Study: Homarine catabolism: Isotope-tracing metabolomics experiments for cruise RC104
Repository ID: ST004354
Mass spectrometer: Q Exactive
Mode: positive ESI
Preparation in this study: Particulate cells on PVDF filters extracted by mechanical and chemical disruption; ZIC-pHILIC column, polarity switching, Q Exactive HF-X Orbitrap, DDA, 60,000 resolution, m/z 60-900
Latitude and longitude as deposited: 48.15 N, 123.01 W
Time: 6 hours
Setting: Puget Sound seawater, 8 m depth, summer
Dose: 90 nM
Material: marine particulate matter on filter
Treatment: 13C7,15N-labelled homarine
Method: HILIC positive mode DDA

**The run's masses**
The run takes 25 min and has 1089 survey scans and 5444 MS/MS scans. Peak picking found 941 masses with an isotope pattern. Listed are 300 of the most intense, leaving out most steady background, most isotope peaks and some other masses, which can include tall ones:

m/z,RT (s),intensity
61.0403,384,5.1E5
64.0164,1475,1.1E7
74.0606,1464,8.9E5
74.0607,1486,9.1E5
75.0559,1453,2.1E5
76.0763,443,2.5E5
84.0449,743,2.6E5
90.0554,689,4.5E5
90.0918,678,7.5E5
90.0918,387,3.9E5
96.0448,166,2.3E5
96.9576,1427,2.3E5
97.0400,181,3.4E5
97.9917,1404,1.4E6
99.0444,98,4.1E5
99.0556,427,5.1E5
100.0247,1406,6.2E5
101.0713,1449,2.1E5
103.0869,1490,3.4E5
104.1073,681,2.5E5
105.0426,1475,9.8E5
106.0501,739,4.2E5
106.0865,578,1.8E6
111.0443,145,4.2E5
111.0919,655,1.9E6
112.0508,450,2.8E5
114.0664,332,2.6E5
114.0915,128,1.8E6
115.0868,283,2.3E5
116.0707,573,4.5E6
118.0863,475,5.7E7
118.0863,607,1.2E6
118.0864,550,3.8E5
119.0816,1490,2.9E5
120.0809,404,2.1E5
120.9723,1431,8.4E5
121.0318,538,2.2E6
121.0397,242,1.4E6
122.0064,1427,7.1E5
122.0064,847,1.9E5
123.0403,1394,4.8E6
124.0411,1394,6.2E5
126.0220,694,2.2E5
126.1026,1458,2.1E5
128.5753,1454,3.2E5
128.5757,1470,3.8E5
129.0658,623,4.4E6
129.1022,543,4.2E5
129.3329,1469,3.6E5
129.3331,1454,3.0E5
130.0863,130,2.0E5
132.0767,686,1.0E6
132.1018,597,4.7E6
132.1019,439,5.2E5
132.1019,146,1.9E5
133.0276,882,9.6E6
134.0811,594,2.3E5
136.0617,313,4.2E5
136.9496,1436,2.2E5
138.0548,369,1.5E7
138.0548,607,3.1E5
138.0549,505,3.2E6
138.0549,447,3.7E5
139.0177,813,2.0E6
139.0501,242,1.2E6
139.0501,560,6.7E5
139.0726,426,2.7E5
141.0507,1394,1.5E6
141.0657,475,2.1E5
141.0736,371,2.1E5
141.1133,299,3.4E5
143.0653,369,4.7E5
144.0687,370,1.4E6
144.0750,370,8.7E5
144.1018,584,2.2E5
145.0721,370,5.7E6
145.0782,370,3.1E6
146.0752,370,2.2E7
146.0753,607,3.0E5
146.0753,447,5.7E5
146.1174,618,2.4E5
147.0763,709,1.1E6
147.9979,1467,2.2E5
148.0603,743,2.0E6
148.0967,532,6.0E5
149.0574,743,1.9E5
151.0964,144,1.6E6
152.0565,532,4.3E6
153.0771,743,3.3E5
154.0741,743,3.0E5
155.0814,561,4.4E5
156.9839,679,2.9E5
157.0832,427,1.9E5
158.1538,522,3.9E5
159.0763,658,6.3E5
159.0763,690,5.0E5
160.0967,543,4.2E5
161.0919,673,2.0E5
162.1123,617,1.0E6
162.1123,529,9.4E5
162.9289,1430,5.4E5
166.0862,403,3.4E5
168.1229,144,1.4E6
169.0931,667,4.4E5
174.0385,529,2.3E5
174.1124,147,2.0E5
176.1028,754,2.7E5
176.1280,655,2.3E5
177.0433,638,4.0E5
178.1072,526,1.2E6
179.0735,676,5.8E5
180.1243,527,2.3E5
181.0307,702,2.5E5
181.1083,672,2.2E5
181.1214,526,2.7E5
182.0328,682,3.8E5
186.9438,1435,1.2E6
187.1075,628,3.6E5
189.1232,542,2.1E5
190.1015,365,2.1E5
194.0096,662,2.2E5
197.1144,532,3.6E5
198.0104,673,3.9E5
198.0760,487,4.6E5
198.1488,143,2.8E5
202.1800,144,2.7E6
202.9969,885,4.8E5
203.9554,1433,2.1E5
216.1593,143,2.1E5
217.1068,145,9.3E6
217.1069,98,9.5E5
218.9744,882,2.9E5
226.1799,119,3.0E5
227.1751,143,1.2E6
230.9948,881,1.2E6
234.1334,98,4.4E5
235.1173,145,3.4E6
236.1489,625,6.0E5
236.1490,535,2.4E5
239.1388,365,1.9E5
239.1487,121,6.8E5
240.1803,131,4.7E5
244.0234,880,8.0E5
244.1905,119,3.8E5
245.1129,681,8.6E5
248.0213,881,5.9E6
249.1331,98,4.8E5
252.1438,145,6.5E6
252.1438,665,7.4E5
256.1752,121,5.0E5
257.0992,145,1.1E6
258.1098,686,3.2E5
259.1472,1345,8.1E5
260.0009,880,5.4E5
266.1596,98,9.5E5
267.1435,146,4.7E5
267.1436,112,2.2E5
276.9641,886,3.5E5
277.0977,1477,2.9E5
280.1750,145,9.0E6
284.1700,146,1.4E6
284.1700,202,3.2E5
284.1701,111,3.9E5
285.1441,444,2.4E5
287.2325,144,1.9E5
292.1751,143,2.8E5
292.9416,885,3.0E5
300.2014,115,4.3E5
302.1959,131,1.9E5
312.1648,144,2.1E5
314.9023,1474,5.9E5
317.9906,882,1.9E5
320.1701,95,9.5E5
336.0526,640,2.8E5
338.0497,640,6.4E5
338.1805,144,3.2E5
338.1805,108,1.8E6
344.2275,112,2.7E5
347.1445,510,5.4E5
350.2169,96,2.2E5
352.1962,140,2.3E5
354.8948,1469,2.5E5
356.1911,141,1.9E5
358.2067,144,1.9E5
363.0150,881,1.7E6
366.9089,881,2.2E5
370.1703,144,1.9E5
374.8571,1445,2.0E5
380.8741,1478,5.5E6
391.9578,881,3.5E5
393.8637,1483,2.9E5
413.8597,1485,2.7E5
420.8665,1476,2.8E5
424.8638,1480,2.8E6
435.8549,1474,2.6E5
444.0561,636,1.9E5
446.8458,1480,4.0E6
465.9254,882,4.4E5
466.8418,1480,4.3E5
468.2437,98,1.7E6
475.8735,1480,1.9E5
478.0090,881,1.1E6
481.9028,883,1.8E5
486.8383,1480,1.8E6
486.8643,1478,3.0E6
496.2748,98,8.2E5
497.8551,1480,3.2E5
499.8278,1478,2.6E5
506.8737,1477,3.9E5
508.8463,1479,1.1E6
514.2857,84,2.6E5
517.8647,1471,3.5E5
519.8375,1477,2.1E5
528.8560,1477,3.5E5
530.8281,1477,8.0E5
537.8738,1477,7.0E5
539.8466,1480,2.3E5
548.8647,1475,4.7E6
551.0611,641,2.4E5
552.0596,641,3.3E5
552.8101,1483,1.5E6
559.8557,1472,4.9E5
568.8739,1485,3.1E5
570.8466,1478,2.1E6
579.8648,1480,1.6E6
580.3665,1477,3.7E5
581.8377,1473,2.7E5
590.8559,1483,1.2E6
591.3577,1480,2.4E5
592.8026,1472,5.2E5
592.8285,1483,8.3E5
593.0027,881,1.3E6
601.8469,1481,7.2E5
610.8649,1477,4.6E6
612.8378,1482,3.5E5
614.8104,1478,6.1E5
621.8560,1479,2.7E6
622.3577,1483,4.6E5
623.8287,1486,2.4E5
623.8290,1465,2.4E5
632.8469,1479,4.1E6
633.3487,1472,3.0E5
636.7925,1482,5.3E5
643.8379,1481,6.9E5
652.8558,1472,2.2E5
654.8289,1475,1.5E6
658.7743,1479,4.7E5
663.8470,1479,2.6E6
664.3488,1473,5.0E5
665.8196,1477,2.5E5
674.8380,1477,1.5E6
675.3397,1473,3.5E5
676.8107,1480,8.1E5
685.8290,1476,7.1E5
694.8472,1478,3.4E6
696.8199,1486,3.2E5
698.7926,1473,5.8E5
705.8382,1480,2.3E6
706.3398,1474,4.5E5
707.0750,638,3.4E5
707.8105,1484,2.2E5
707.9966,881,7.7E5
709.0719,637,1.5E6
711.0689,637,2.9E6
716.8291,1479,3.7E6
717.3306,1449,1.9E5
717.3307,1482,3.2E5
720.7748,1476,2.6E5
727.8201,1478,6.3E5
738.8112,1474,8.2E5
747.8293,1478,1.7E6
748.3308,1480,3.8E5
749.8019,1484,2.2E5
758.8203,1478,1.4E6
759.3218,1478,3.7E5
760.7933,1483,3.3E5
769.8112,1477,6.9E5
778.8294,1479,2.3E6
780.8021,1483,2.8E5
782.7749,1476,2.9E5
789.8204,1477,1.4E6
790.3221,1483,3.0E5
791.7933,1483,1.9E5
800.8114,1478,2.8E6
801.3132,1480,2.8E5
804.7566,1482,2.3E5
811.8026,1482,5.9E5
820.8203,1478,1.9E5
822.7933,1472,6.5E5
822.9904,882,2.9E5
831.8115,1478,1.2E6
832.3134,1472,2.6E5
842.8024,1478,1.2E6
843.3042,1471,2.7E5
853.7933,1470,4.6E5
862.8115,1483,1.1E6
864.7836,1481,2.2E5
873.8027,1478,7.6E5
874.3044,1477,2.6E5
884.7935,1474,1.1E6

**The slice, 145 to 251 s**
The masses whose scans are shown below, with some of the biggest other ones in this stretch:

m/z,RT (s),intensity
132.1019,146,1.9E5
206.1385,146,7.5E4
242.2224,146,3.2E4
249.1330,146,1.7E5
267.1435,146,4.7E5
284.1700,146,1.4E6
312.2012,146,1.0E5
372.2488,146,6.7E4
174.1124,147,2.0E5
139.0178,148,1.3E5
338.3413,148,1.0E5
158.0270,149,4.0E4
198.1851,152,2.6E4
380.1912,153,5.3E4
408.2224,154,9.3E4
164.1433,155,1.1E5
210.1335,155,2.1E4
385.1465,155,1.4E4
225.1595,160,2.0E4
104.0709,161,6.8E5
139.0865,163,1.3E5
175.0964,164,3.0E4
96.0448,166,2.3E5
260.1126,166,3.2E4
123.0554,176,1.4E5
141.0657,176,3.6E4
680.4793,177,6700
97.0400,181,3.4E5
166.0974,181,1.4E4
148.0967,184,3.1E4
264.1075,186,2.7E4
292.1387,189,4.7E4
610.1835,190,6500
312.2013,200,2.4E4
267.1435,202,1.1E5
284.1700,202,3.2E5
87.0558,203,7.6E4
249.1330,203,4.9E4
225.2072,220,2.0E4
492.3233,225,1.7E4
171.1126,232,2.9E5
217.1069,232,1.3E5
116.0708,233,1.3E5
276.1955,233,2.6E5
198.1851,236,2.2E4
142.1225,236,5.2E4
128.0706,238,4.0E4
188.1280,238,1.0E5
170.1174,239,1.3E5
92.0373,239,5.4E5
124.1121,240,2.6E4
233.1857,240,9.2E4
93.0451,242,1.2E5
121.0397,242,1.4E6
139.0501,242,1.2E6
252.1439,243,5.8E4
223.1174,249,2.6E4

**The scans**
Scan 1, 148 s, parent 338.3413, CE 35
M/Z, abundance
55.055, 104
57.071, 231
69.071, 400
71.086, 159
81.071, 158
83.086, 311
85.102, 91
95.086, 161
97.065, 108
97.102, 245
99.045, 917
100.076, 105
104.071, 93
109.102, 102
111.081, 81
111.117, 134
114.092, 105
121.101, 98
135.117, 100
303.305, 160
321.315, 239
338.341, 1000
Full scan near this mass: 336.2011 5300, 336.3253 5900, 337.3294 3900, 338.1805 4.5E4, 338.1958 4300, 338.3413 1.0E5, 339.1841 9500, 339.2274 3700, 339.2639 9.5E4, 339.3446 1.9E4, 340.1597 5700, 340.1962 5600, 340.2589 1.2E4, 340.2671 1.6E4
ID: Ion C22H44NO+, likely [M+H]+ of C22H43NO; structure open. Estimated probability 0.74.
Fragment ions:
338.341 precursor
303.305 C22H39+ (H2O + NH3 lost)
135.117 C10H15+
121.101 C9H13+
114.092 C6H12NO+
111.117 C8H15+
111.081 C7H11O+
109.102 C8H13+
100.076 C5H10NO+
97.102 C7H13+
97.065 C6H9O+
95.086 C7H11+
85.102 C6H13+
83.086 C6H11+
81.071 C6H9+
71.086 C5H11+
69.071 C5H9+
57.071 C4H9+
55.055 C4H7+

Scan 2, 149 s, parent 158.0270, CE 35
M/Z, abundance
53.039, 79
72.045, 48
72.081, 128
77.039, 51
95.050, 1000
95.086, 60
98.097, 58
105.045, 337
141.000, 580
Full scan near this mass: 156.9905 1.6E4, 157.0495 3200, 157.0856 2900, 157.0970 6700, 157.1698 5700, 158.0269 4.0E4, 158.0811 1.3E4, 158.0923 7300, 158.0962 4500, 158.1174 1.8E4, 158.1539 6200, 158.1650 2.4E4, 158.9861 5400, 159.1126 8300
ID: The ion is C6H8NO2S+. Estimated probability 1.00.
Fragment ions:
141.000 C6H5O2S+ (NH3 lost)
95.050 C6H7O+ (HNOS lost)
77.039 C6H5+ (H3NO2S lost)
72.045 C3H6NO+ (C3H2OS lost)
53.039 C4H5+

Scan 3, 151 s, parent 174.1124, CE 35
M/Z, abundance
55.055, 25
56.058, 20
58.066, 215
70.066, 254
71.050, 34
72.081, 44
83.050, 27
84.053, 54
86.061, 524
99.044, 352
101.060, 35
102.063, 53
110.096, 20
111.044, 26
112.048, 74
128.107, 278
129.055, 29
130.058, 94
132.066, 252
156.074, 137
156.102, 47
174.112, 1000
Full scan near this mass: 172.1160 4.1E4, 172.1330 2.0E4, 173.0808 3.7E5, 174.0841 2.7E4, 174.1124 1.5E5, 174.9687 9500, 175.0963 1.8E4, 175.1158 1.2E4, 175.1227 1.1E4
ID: The ion is C8H16NO3+. Estimated probability 0.99.
Fragment ions:
174.112 precursor
156.102 C8H14NO2+ (H2O lost)
132.066 C5H10NO3+ (C3H6 lost)
129.055 C6H9O3+ (C2H7N lost)
128.107 C7H14NO+ (CH2O2 lost)
111.044 C6H7O2+
101.060 C5H9O2+ (C3H7NO lost)
99.044 C5H7O2+ (C3H9NO lost)
86.061 C4H8NO+ (C4H8O2 lost)
83.050 C5H7O+ (C3H9NO2 lost)
72.081 C4H10N+
71.050 C4H7O+
70.066 C4H8N+
58.066 C3H8N+
55.055 C4H7+

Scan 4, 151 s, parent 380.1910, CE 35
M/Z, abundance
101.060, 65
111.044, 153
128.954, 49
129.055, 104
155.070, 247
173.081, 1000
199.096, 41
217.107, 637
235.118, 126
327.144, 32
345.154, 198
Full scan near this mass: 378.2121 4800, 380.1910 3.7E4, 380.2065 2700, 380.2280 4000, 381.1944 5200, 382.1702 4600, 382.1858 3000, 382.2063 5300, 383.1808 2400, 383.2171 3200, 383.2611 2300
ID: Tentatively O=C(O)CCCCC(=O)OCCOCCOC(=O)CCCCC(=O)O or a related isomer (C16H26O9, [M+NH4]+). Estimated probability 0.53. Likely class: Carboxylic acids and derivatives.
Fragment ions:
235.118 C10H19O6+
217.107 C10H17O5+
199.096 C10H15O4+
173.081 C8H13O4+
155.070 C8H11O3+
129.055 C6H9O3+
111.044 C6H7O2+
101.060 C5H9O2+
Ranked candidates for C16H26O9 [M+NH4]+:
O=C(O)CCCCC(=O)OCCOCCOC(=O)CCCCC(=O)O, p=0.46
something else, p=0.54

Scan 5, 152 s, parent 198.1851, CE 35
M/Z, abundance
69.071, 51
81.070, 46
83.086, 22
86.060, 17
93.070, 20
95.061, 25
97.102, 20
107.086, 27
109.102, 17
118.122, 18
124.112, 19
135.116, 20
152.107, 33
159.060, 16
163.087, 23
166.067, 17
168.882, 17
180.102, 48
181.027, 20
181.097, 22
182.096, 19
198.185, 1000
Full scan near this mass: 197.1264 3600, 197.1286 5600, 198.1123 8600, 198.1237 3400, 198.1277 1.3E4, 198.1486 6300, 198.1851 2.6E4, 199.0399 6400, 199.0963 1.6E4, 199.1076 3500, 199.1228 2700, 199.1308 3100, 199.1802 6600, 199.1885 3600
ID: The ion is C12H24NO+. Estimated probability 0.95.
Fragment ions:
198.185 precursor
135.116 C10H15+
124.112 C8H14N+ (C4H10O lost)
118.122 C6H16NO+ (C6H8 lost)
109.102 C8H13+ (C4H11NO lost)
107.086 C8H11+
97.102 C7H13+
93.070 C7H9+
86.060 C4H8NO+
83.086 C6H11+
81.070 C6H9+
69.071 C5H9+
Ranked candidates for C12H23NO [M+H]+:
Azacyclotridecan-2-one, O=C1CCCCCCCCCCCN1, p=0.39
4-(2,2,3-trimethylcyclopentyl)butanamide, CC1CCC(CCCC(N)=O)C1(C)C, p=0.04
4-(dimethylamino)-3,7,7-trimethylbicyclo[4.1.0]heptan-3-ol, CN(C)C1CC2C(CC1(C)O)C2(C)C, p=0.03
something else, p=0.54

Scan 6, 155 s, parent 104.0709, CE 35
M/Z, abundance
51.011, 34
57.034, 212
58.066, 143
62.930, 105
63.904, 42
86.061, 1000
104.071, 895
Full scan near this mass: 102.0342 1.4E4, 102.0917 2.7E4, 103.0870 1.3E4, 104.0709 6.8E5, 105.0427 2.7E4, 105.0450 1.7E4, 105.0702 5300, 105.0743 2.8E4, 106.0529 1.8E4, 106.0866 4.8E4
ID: [M+H]+ of C4H9NO2, probably 3-aminoisobutanoic acid, CC(CN)C(=O)O. Estimated probability 0.80.
Fragment ions:
104.071 precursor
86.061 C4H8NO+ (H2O lost)
58.066 C3H8N+ (CH2O2 lost)
57.034 C3H5O+ (CH5NO lost)
Ranked candidates for C4H9NO2 [M+H]+:
3-aminoisobutanoic acid, CC(CN)C(=O)O, p=0.80
something else, p=0.20

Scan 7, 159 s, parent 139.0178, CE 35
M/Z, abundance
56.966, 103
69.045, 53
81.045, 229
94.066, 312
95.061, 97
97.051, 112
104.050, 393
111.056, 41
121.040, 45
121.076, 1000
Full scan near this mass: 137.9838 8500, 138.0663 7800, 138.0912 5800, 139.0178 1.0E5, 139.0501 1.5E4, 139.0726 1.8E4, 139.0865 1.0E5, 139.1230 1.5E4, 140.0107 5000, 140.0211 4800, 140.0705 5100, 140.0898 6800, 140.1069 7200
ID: Probably not a sample metabolite as such: calcium adduct ion, CaC4H7N2O+. A better scan would help confirm this. Estimated probability 0.90. The spectrum may be mixed.

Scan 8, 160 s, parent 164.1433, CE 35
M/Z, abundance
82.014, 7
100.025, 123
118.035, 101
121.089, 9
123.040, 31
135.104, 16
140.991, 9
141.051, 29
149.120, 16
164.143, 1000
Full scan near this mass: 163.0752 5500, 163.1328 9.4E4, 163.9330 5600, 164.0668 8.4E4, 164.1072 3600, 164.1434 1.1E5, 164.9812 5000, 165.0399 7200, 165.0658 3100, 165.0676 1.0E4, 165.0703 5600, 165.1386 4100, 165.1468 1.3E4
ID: Ion formula probably C11H18N+.

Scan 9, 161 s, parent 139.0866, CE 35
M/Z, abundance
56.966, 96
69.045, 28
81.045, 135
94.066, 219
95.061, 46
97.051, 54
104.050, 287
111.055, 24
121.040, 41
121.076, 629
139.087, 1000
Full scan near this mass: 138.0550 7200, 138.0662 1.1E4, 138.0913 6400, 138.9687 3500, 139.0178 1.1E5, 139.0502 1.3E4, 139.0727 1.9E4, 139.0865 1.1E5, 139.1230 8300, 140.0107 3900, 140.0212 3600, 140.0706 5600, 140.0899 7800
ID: Ion C7H11N2O+, likely [M+H]+ of C7H10N2O; structure open. Estimated probability 0.71. The spectrum may be mixed.
Fragment ions:
139.087 precursor
121.076 C7H9N2+ (H2O lost)
104.050 C7H6N+ (H2O + NH3 lost)
95.061 C5H7N2+ (C2H4O lost)
94.066 C6H8N+ (CH3NO lost)
81.045 C4H5N2+ (C3H6O lost)
69.045 C3H5N2+ (C4H6O lost)

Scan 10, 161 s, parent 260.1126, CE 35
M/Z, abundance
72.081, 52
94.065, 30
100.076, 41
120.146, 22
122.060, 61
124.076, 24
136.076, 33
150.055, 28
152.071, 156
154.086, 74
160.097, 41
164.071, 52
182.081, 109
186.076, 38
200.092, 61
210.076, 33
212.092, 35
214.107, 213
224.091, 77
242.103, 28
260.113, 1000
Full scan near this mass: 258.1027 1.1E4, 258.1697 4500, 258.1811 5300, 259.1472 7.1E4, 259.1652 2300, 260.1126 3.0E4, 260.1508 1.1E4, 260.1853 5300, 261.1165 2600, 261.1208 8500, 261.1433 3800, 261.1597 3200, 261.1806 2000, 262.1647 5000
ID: Ion C11H18NO6+, likely [M+H]+ of C11H17NO6; structure open. Estimated probability 0.95.
Fragment ions:
260.113 precursor
242.103 C11H16NO5+ (H2O lost)
224.091 C11H14NO4+ (2 H2O lost)
214.107 C10H16NO4+ (CH2O2 lost)
212.092 C10H14NO4+ (CH4O2 lost)
210.076 C10H12NO4+
200.092 C9H14NO4+ (C2H4O2 lost)
186.076 C8H12NO4+ (C3H6O2 lost)
182.081 C9H12NO3+ (C2H6O3 lost)
164.071 C9H10NO2+
160.097 C7H14NO3+
154.086 C8H12NO2+
152.071 C8H10NO2+
150.055 C8H8NO2+
136.076 C8H10NO+
124.076 C7H10NO+
122.060 C7H8NO+
100.076 C5H10NO+
94.065 C6H8N+
72.081 C4H10N+

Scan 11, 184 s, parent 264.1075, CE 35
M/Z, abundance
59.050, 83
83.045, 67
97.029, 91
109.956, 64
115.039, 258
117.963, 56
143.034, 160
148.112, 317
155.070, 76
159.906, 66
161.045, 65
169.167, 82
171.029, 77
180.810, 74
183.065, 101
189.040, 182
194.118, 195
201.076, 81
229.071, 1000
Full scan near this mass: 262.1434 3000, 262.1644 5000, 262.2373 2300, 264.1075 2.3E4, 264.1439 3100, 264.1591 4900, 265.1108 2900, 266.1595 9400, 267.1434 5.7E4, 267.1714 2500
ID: Ion C10H18NO7+, likely [M+NH4]+ of C10H14O7; structure open. Estimated probability 0.90.
Fragment ions:
229.071 C10H13O6+ (H2O + NH3 lost)
201.076 C9H13O5+ (CH5NO2 lost)
189.040 C7H9O6+ (C3H9NO lost)
183.065 C9H11O4+
171.029 C7H7O5+
161.045 C6H9O5+
155.070 C8H11O3+
143.034 C6H7O4+
115.039 C5H7O3+
97.029 C5H5O2+
59.050 C3H7O+

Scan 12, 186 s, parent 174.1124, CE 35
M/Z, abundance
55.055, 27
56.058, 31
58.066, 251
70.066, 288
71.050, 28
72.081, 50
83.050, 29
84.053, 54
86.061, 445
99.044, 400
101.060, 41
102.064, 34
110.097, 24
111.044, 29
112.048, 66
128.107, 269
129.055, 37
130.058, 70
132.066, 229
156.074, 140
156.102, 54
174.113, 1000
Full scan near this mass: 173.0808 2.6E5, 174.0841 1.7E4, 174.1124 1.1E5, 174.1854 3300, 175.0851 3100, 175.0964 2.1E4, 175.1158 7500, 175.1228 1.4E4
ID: The ion is C8H16NO3+. Estimated probability 0.99.
Fragment ions:
174.113 precursor
156.102 C8H14NO2+ (H2O lost)
132.066 C5H10NO3+ (C3H6 lost)
129.055 C6H9O3+ (C2H7N lost)
128.107 C7H14NO+ (CH2O2 lost)
111.044 C6H7O2+
110.097 C7H12N+ (CH2O2 + H2O lost)
101.060 C5H9O2+ (C3H7NO lost)
99.044 C5H7O2+ (C3H9NO lost)
86.061 C4H8NO+ (C4H8O2 lost)
83.050 C5H7O+ (C3H9NO2 lost)
72.081 C4H10N+
71.050 C4H7O+
70.066 C4H8N+
58.066 C3H8N+
55.055 C4H7+

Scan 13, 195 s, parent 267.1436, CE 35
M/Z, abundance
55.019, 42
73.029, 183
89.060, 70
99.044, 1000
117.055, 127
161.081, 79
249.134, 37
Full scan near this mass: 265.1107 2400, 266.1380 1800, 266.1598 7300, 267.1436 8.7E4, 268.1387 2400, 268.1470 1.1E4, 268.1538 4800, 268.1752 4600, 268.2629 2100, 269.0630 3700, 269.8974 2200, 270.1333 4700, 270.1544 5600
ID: The ion is C11H23O7+. Estimated probability 1.00.
Fragment ions:
161.081 C7H13O4+
117.055 C5H9O3+
99.044 C5H7O2+
89.060 C4H9O2+
73.029 C3H5O2+
55.019 C3H3O+

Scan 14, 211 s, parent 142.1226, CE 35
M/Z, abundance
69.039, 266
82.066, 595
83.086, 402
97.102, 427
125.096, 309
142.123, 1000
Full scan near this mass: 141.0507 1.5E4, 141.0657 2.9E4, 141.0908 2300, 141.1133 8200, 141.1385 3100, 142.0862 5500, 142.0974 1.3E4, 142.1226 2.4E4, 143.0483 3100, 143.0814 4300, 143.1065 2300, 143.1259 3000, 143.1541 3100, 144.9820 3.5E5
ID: Ion C8H16NO+, likely [M+H]+ of C8H15NO; structure open. Estimated probability 0.76. The spectrum may be mixed.
Fragment ions:
142.123 precursor
125.096 C8H13O+ (NH3 lost)
97.102 C7H13+ (CH3NO lost)
83.086 C6H11+ (C2H5NO lost)
82.066 C5H8N+ (C3H8O lost)
Ranked candidates for C8H15NO [M+H]+:
1-(2-methyloxolan-3-yl)prop-2-en-1-amine, C=CC(N)C1CCOC1C, p=0.08
6-amino-3-methylhept-4-en-2-one, CC(=O)C(C)C=CC(C)N, p=0.06
something else, p=0.86

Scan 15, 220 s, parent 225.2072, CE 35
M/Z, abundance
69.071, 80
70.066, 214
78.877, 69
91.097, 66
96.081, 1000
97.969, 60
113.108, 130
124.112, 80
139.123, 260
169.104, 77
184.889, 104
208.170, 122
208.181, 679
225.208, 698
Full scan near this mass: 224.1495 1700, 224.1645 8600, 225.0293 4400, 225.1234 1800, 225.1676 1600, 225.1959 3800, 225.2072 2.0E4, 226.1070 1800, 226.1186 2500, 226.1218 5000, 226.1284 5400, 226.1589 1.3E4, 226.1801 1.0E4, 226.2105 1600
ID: Ion C12H25N4+, likely [M+H]+ of C12H24N4; structure open. Estimated probability 0.91.
Fragment ions:
225.208 precursor
208.181 C12H22N3+ (NH3 lost)
139.123 C8H15N2+ (C4H10N2 lost)
124.112 C8H14N+
113.108 C6H13N2+
96.081 C6H10N+
70.066 C4H8N+
69.071 C5H9+
Ranked candidates for C12H24N4 [M+H]+:
CC1CC2NC(C)NC3NC(C)CC(N1)C23, p=0.14
5,12-dimethyl-1,4,8,11-tetrazacyclotetradeca-4,11-diene, CC1=NCCNCCC(C)=NCCNCC1, p=0.10
CC1CC2NC(C)CC3NC(C)CC(N1)N32, p=0.04
something else, p=0.72

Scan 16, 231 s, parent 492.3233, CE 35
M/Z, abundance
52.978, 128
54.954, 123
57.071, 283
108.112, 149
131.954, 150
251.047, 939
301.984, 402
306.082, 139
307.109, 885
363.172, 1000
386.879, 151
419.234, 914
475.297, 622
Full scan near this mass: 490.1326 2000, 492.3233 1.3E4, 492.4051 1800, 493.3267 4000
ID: Ion C28H47NO4P+, likely [M+NH4]+ of C28H43O4P; structure open. Estimated probability 0.92. Likely class: Organic phosphoric acids and derivatives.
Fragment ions:
475.297 C28H44O4P+ (NH3 lost)
363.172 C20H28O4P+
307.109 C16H20O4P+
251.047 C12H12O4P+
57.071 C4H9+
Ranked candidates for C28H43O4P [M+NH4]+:
bis(2,4-ditert-butylphenyl) hydrogen phosphate, CC(C)(C)c1ccc(OP(=O)(O)Oc2ccc(C(C)(C)C)cc2C(C)(C)C)c(C(C)(C)C)c1, p=0.53
bis(2,6-ditert-butylphenyl) hydrogen phosphate, CC(C)(C)c1cccc(C(C)(C)C)c1OP(=O)(O)Oc1c(C(C)(C)C)cccc1C(C)(C)C, p=0.04
bis(3,5-ditert-butylphenyl) hydrogen phosphate, CC(C)(C)c1cc(OP(=O)(O)Oc2cc(C(C)(C)C)cc(C(C)(C)C)c2)cc(C(C)(C)C)c1, p=0.03
something else, p=0.40

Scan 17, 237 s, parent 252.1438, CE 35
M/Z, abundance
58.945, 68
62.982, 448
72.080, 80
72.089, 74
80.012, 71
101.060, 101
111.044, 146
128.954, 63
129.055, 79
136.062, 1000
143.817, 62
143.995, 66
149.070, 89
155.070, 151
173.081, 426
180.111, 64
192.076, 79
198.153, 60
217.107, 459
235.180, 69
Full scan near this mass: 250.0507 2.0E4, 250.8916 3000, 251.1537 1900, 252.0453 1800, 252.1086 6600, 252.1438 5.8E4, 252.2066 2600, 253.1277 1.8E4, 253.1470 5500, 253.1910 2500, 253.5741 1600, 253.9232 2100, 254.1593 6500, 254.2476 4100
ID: The ion is C10H22NO6+. Another ion of the same compound would help confirm this. Estimated probability 0.96.
Fragment ions:
217.107 C10H17O5+ (H2O + NH3 lost)
173.081 C8H13O4+
155.070 C8H11O3+
129.055 C6H9O3+
111.044 C6H7O2+
101.060 C5H9O2+

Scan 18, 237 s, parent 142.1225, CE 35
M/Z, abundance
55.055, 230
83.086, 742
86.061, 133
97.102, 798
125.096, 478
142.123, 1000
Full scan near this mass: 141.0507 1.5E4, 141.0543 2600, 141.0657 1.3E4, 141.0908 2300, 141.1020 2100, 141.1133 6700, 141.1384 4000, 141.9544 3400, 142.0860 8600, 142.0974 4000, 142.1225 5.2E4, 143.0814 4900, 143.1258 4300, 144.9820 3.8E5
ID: The ion is C8H16NO+. Estimated probability 0.99.
Fragment ions:
142.123 precursor
125.096 C8H13O+ (NH3 lost)
97.102 C7H13+ (CH3NO lost)
86.061 C4H8NO+ (C4H8 lost)
83.086 C6H11+ (C2H5NO lost)
55.055 C4H7+ (C4H9NO lost)

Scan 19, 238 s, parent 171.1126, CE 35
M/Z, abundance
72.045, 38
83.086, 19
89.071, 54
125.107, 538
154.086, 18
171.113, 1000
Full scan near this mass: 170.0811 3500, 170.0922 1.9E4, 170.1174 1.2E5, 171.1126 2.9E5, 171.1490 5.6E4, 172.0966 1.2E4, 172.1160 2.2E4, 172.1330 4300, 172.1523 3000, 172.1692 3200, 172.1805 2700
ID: Ion C8H15N2O2+, likely [M+H]+ of C8H14N2O2; structure open. Estimated probability 0.85.
Fragment ions:
171.113 precursor
125.107 C7H13N2+ (CH2O2 lost)
89.071 C3H9N2O+ (C5H6O lost)
72.045 C3H6NO+ (C5H9NO lost)

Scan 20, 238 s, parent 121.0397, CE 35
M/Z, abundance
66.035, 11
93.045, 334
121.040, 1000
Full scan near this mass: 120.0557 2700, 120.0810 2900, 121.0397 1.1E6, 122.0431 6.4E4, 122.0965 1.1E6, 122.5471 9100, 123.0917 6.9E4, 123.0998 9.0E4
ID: The ion is C6H5N2O+. Estimated probability 1.00.
Fragment ions:
121.040 precursor
93.045 C5H5N2+ (CO lost)
Ranked candidates for C6H4N2O [M+H]+:
2-formylpyrrole-1-carbonitrile, N#Cn1cccc1C=O, p=0.04
pyrrolo[1,2-a]imidazol-5-one, O=C1C=Cc2nccn21, p=0.04
5-formyl-1H-pyrrole-2-carbonitrile, N#Cc1ccc(C=O)[nH]1, p=0.04
something else, p=0.88

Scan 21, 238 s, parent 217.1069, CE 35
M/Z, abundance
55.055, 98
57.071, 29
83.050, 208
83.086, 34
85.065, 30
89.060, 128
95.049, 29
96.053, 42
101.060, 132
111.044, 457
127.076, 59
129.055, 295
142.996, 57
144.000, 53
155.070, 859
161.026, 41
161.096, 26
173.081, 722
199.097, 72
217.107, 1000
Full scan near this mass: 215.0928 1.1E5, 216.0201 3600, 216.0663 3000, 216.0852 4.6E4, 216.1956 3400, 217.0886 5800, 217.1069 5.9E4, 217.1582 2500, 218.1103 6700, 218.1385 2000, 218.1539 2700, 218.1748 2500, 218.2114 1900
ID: The ion is C10H17O5+. Estimated probability 0.99.
Fragment ions:
217.107 precursor
199.097 C10H15O4+ (H2O lost)
173.081 C8H13O4+ (C2H4O lost)
155.070 C8H11O3+ (C2H6O2 lost)
129.055 C6H9O3+ (C4H8O2 lost)
127.076 C7H11O2+ (C3H6O3 lost)
111.044 C6H7O2+
101.060 C5H9O2+
89.060 C4H9O2+
83.050 C5H7O+
55.055 C4H7+

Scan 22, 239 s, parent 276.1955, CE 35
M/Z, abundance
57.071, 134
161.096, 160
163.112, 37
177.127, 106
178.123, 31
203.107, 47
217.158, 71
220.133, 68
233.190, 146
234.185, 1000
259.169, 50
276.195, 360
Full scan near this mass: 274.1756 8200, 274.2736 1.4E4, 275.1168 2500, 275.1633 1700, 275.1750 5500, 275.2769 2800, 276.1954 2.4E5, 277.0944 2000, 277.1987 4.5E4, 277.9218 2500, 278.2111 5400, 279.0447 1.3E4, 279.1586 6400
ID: The ion is C17H26NO2+. Estimated probability 0.93.
Fragment ions:
276.195 precursor
259.169 C17H23O2+ (NH3 lost)
234.185 C15H24NO+ (C2H2O lost)
233.190 C16H25O+ (HNCO lost)
220.133 C13H18NO2+ (C4H8 lost)
217.158 C15H21O+ (C2H5NO lost)
203.107 C13H15O2+ (C4H11N lost)
177.127 C12H17O+ (C5H9NO lost)
161.096 C11H13O+
57.071 C4H9+
Ranked candidates for C17H25NO2 [M+H]+:
CC(C)(C)c1cc(C2CC(=O)N2)cc(C(C)(C)C)c1O (in silico), p=0.10
3-(3,5-ditert-butyl-2-hydroxyphenyl)prop-2-enamide, CC(C)(C)c1cc(C=CC(N)=O)c(O)c(C(C)(C)C)c1, p=0.03
something else, p=0.87

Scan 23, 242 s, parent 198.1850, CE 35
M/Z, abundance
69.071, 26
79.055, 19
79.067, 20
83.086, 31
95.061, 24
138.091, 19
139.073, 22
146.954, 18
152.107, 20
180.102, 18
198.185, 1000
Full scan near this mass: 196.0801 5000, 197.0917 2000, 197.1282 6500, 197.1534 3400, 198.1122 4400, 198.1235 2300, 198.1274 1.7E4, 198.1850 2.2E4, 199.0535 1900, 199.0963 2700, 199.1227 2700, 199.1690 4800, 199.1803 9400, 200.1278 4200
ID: The ion is C12H24NO+. The spectrum may be mixed.

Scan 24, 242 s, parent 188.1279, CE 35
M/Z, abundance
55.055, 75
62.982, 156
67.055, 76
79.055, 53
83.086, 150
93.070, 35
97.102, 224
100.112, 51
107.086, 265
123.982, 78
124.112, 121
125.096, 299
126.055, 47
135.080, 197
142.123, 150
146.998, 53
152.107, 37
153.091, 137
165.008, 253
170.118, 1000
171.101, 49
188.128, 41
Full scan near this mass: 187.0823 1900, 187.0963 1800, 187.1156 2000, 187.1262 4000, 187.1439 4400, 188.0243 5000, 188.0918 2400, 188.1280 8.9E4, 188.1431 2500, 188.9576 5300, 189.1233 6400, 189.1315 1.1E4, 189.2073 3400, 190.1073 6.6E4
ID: [M+H]+ of C9H17NO3; best candidate, uncertain: 9-amino-9-oxononanoic acid, NC(=O)CCCCCCCC(=O)O. Estimated probability 0.50. Likely class: Fatty Acyls.
Fragment ions:
188.128 precursor
171.101 C9H15O3+ (NH3 lost)
170.118 C9H16NO2+ (H2O lost)
153.091 C9H13O2+ (H2O + NH3 lost)
142.123 C8H16NO+ (CH2O2 lost)
135.080 C9H11O+ (2 H2O + NH3 lost)
126.055 C6H8NO2+
125.096 C8H13O+ (CH5NO2 lost)
124.112 C8H14N+ (CH2O2 + H2O lost)
107.086 C8H11+
100.112 C6H14N+ (C3H4O3 lost)
97.102 C7H13+ (C2H5NO3 lost)
83.086 C6H11+
79.055 C6H7+
67.055 C5H7+
55.055 C4H7+
Ranked candidates for C9H17NO3 [M+H]+:
9-amino-9-oxononanoic acid, NC(=O)CCCCCCCC(=O)O, p=0.50
8-amino-7-oxononanoic acid, CC(N)C(=O)CCCCCC(=O)O, p=0.07
8-amino-2-methyl-8-oxooctanoic acid, CC(CCCCCC(N)=O)C(=O)O, p=0.05
something else, p=0.38

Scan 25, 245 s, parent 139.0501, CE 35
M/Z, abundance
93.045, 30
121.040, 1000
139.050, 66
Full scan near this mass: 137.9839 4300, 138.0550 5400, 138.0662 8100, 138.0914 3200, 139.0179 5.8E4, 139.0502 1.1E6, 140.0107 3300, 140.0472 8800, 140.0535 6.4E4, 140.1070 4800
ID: [M+H]+ of C6H6N2O2, probably Urocanic acid, O=C(O)C=Cc1cnc[nH]1. Estimated probability 0.70.
Fragment ions:
139.050 precursor
121.040 C6H5N2O+ (H2O lost)
Ranked candidates for C6H6N2O2 [M+H]+:
Urocanic acid, O=C(O)C=Cc1cnc[nH]1, p=0.70
something else, p=0.30

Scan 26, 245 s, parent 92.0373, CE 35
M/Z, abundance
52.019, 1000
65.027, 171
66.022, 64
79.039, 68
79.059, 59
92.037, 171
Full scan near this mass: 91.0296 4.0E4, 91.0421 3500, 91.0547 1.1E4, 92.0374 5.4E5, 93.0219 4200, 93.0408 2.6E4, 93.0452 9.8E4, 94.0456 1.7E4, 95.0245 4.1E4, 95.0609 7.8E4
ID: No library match. No confident formula. Neutral losses: HCN to 65.027.

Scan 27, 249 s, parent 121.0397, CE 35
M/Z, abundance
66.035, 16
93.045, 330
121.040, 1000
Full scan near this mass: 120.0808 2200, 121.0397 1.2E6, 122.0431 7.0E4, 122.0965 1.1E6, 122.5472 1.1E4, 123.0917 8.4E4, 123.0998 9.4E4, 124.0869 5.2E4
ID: Comes out with scan 25, and the two masses fit one molecule, C6H6N2O2, as [M+H]+ there and [M+H-H2O]+ here. The ion is then C6H5N2O+.
Fragment ions:
121.040 precursor
93.045 C5H5N2+ (CO lost)
66.035 C4H4N+ (C2HNO lost)
Ranked candidates for C6H4N2O [M+H]+:
2-formylpyrrole-1-carbonitrile, N#Cn1cccc1C=O, p=0.04
pyrrolo[1,2-a]imidazol-5-one, O=C1C=Cc2nccn21, p=0.04
5-formyl-1H-pyrrole-2-carbonitrile, N#Cc1ccc(C=O)[nH]1, p=0.04
something else, p=0.88

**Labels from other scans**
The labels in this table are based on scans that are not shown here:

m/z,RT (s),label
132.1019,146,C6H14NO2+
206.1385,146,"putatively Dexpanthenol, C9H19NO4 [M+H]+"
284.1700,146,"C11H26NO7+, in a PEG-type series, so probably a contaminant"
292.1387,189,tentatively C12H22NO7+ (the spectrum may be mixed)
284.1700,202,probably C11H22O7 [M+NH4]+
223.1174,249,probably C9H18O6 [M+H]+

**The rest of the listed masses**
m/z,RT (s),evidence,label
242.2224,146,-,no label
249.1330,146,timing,"probably [M+H-H2O]+ of the molecule that gives 284.1700 (C11H22O7), in a PEG-type series, so probably a contaminant"
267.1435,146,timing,"probably [M+H]+ of the molecule that gives 284.1700 (C11H22O7), in a PEG-type series, so probably a contaminant"
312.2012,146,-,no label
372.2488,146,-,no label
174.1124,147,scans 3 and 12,C8H16NO3+
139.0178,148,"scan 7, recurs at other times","probably a calcium adduct ion (perhaps background, or a peak's tail)"
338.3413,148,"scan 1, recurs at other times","probably C22H43NO [M+H]+ (perhaps background, or a peak's tail)"
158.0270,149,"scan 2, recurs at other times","C6H8NO2S+ (perhaps background, or a peak's tail)"
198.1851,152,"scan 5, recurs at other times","C12H24NO+ (perhaps background, or a peak's tail)"
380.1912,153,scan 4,"tentatively O=C(O)CCCCC(=O)OCCOCCOC(=O)CCCCC(=O)O or an isomer, C16H26O9 [M+NH4]+, usually a lab contaminant"
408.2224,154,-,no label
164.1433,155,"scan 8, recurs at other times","tentatively C11H18N+ (perhaps background, or a peak's tail)"
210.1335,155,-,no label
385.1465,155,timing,"probably [M+Na]+ of the molecule that gives 380.1912 (tentatively O=C(O)CCCCC(=O)OCCOCCOC(=O)CCCCC(=O)O or an isomer), usually a lab contaminant"
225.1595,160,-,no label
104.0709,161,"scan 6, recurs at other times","likely 3-aminoisobutanoic acid, C4H9NO2 [M+H]+ (perhaps background, or a peak's tail)"
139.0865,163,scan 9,probably C7H10N2O [M+H]+ (the spectrum may be mixed)
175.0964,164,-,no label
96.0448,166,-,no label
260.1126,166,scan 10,probably C11H17NO6 [M+H]+
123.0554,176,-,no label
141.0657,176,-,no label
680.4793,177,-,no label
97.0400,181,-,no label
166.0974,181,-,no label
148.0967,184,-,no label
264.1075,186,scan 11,probably C10H14O7 [M+NH4]+
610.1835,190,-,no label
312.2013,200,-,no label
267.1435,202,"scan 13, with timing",probably [M+H]+ of the molecule that gives 284.1700 (C11H22O7)
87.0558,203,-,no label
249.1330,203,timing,probably [M+H-H2O]+ of the molecule that gives 284.1700 (C11H22O7)
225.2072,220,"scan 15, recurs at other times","probably C12H24N4 [M+H]+ (perhaps background, or a peak's tail)"
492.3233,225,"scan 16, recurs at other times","probably C28H43O4P [M+NH4]+ (perhaps background, or a peak's tail)"
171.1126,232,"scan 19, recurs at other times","probably C8H14N2O2 [M+H]+ (perhaps background, or a peak's tail)"
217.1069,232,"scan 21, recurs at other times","C10H17O5+ (perhaps background, or a peak's tail)"
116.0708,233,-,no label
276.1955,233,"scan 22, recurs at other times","C17H26NO2+ (perhaps background, or a peak's tail)"
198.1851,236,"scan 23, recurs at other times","probably C12H24NO+ (the spectrum may be mixed) (perhaps background, or a peak's tail)"
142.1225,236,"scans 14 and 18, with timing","C8H16NO+, probably an in-source fragment of the molecule that gives 188.1280 (tentatively 9-amino-9-oxononanoic acid)"
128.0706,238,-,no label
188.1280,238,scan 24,"tentatively 9-amino-9-oxononanoic acid, C9H17NO3 [M+H]+"
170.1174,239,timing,probably [M+H-H2O]+ of the molecule that gives 188.1280 (tentatively 9-amino-9-oxononanoic acid)
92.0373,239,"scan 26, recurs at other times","no label (perhaps background, or a peak's tail)"
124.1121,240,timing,probably an in-source fragment of the molecule that gives 188.1280 (tentatively 9-amino-9-oxononanoic acid)
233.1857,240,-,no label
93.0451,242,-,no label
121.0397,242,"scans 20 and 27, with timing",probably [M+H-H2O]+ of the molecule that gives 139.0501 (likely Urocanic acid)
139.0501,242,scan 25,"likely Urocanic acid, C6H6N2O2 [M+H]+"
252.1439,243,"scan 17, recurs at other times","probably C10H22NO6+ (perhaps background, or a peak's tail)"

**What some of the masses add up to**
- At 146 s, 3 masses probably come from one molecule, C11H22O7, in a PEG-type series, so probably a contaminant: 284.1700 [M+NH4]+, 267.1435 [M+H]+ and 249.1330 [M+H-H2O]+.
- At 153 s, 2 masses probably come from one molecule, tentatively O=C(O)CCCCC(=O)OCCOCCOC(=O)CCCCC(=O)O or an isomer (C16H26O9), usually a lab contaminant: 380.1912 [M+NH4]+ and 385.1465 [M+Na]+.
- At 202 s, 3 masses probably come from one molecule, C11H22O7: 284.1700 [M+NH4]+, 267.1435 [M+H]+ and 249.1330 [M+H-H2O]+.
- At 238 s, 4 masses probably come from one molecule, tentatively 9-amino-9-oxononanoic acid (C9H17NO3): 188.1280 [M+H]+, 170.1174 [M+H-H2O]+, 124.1121 fragment and 142.1225 fragment.
- At 242 s, 2 masses probably come from one molecule, likely Urocanic acid (C6H6N2O2): 139.0501 [M+H]+ and 121.0397 [M+H-H2O]+.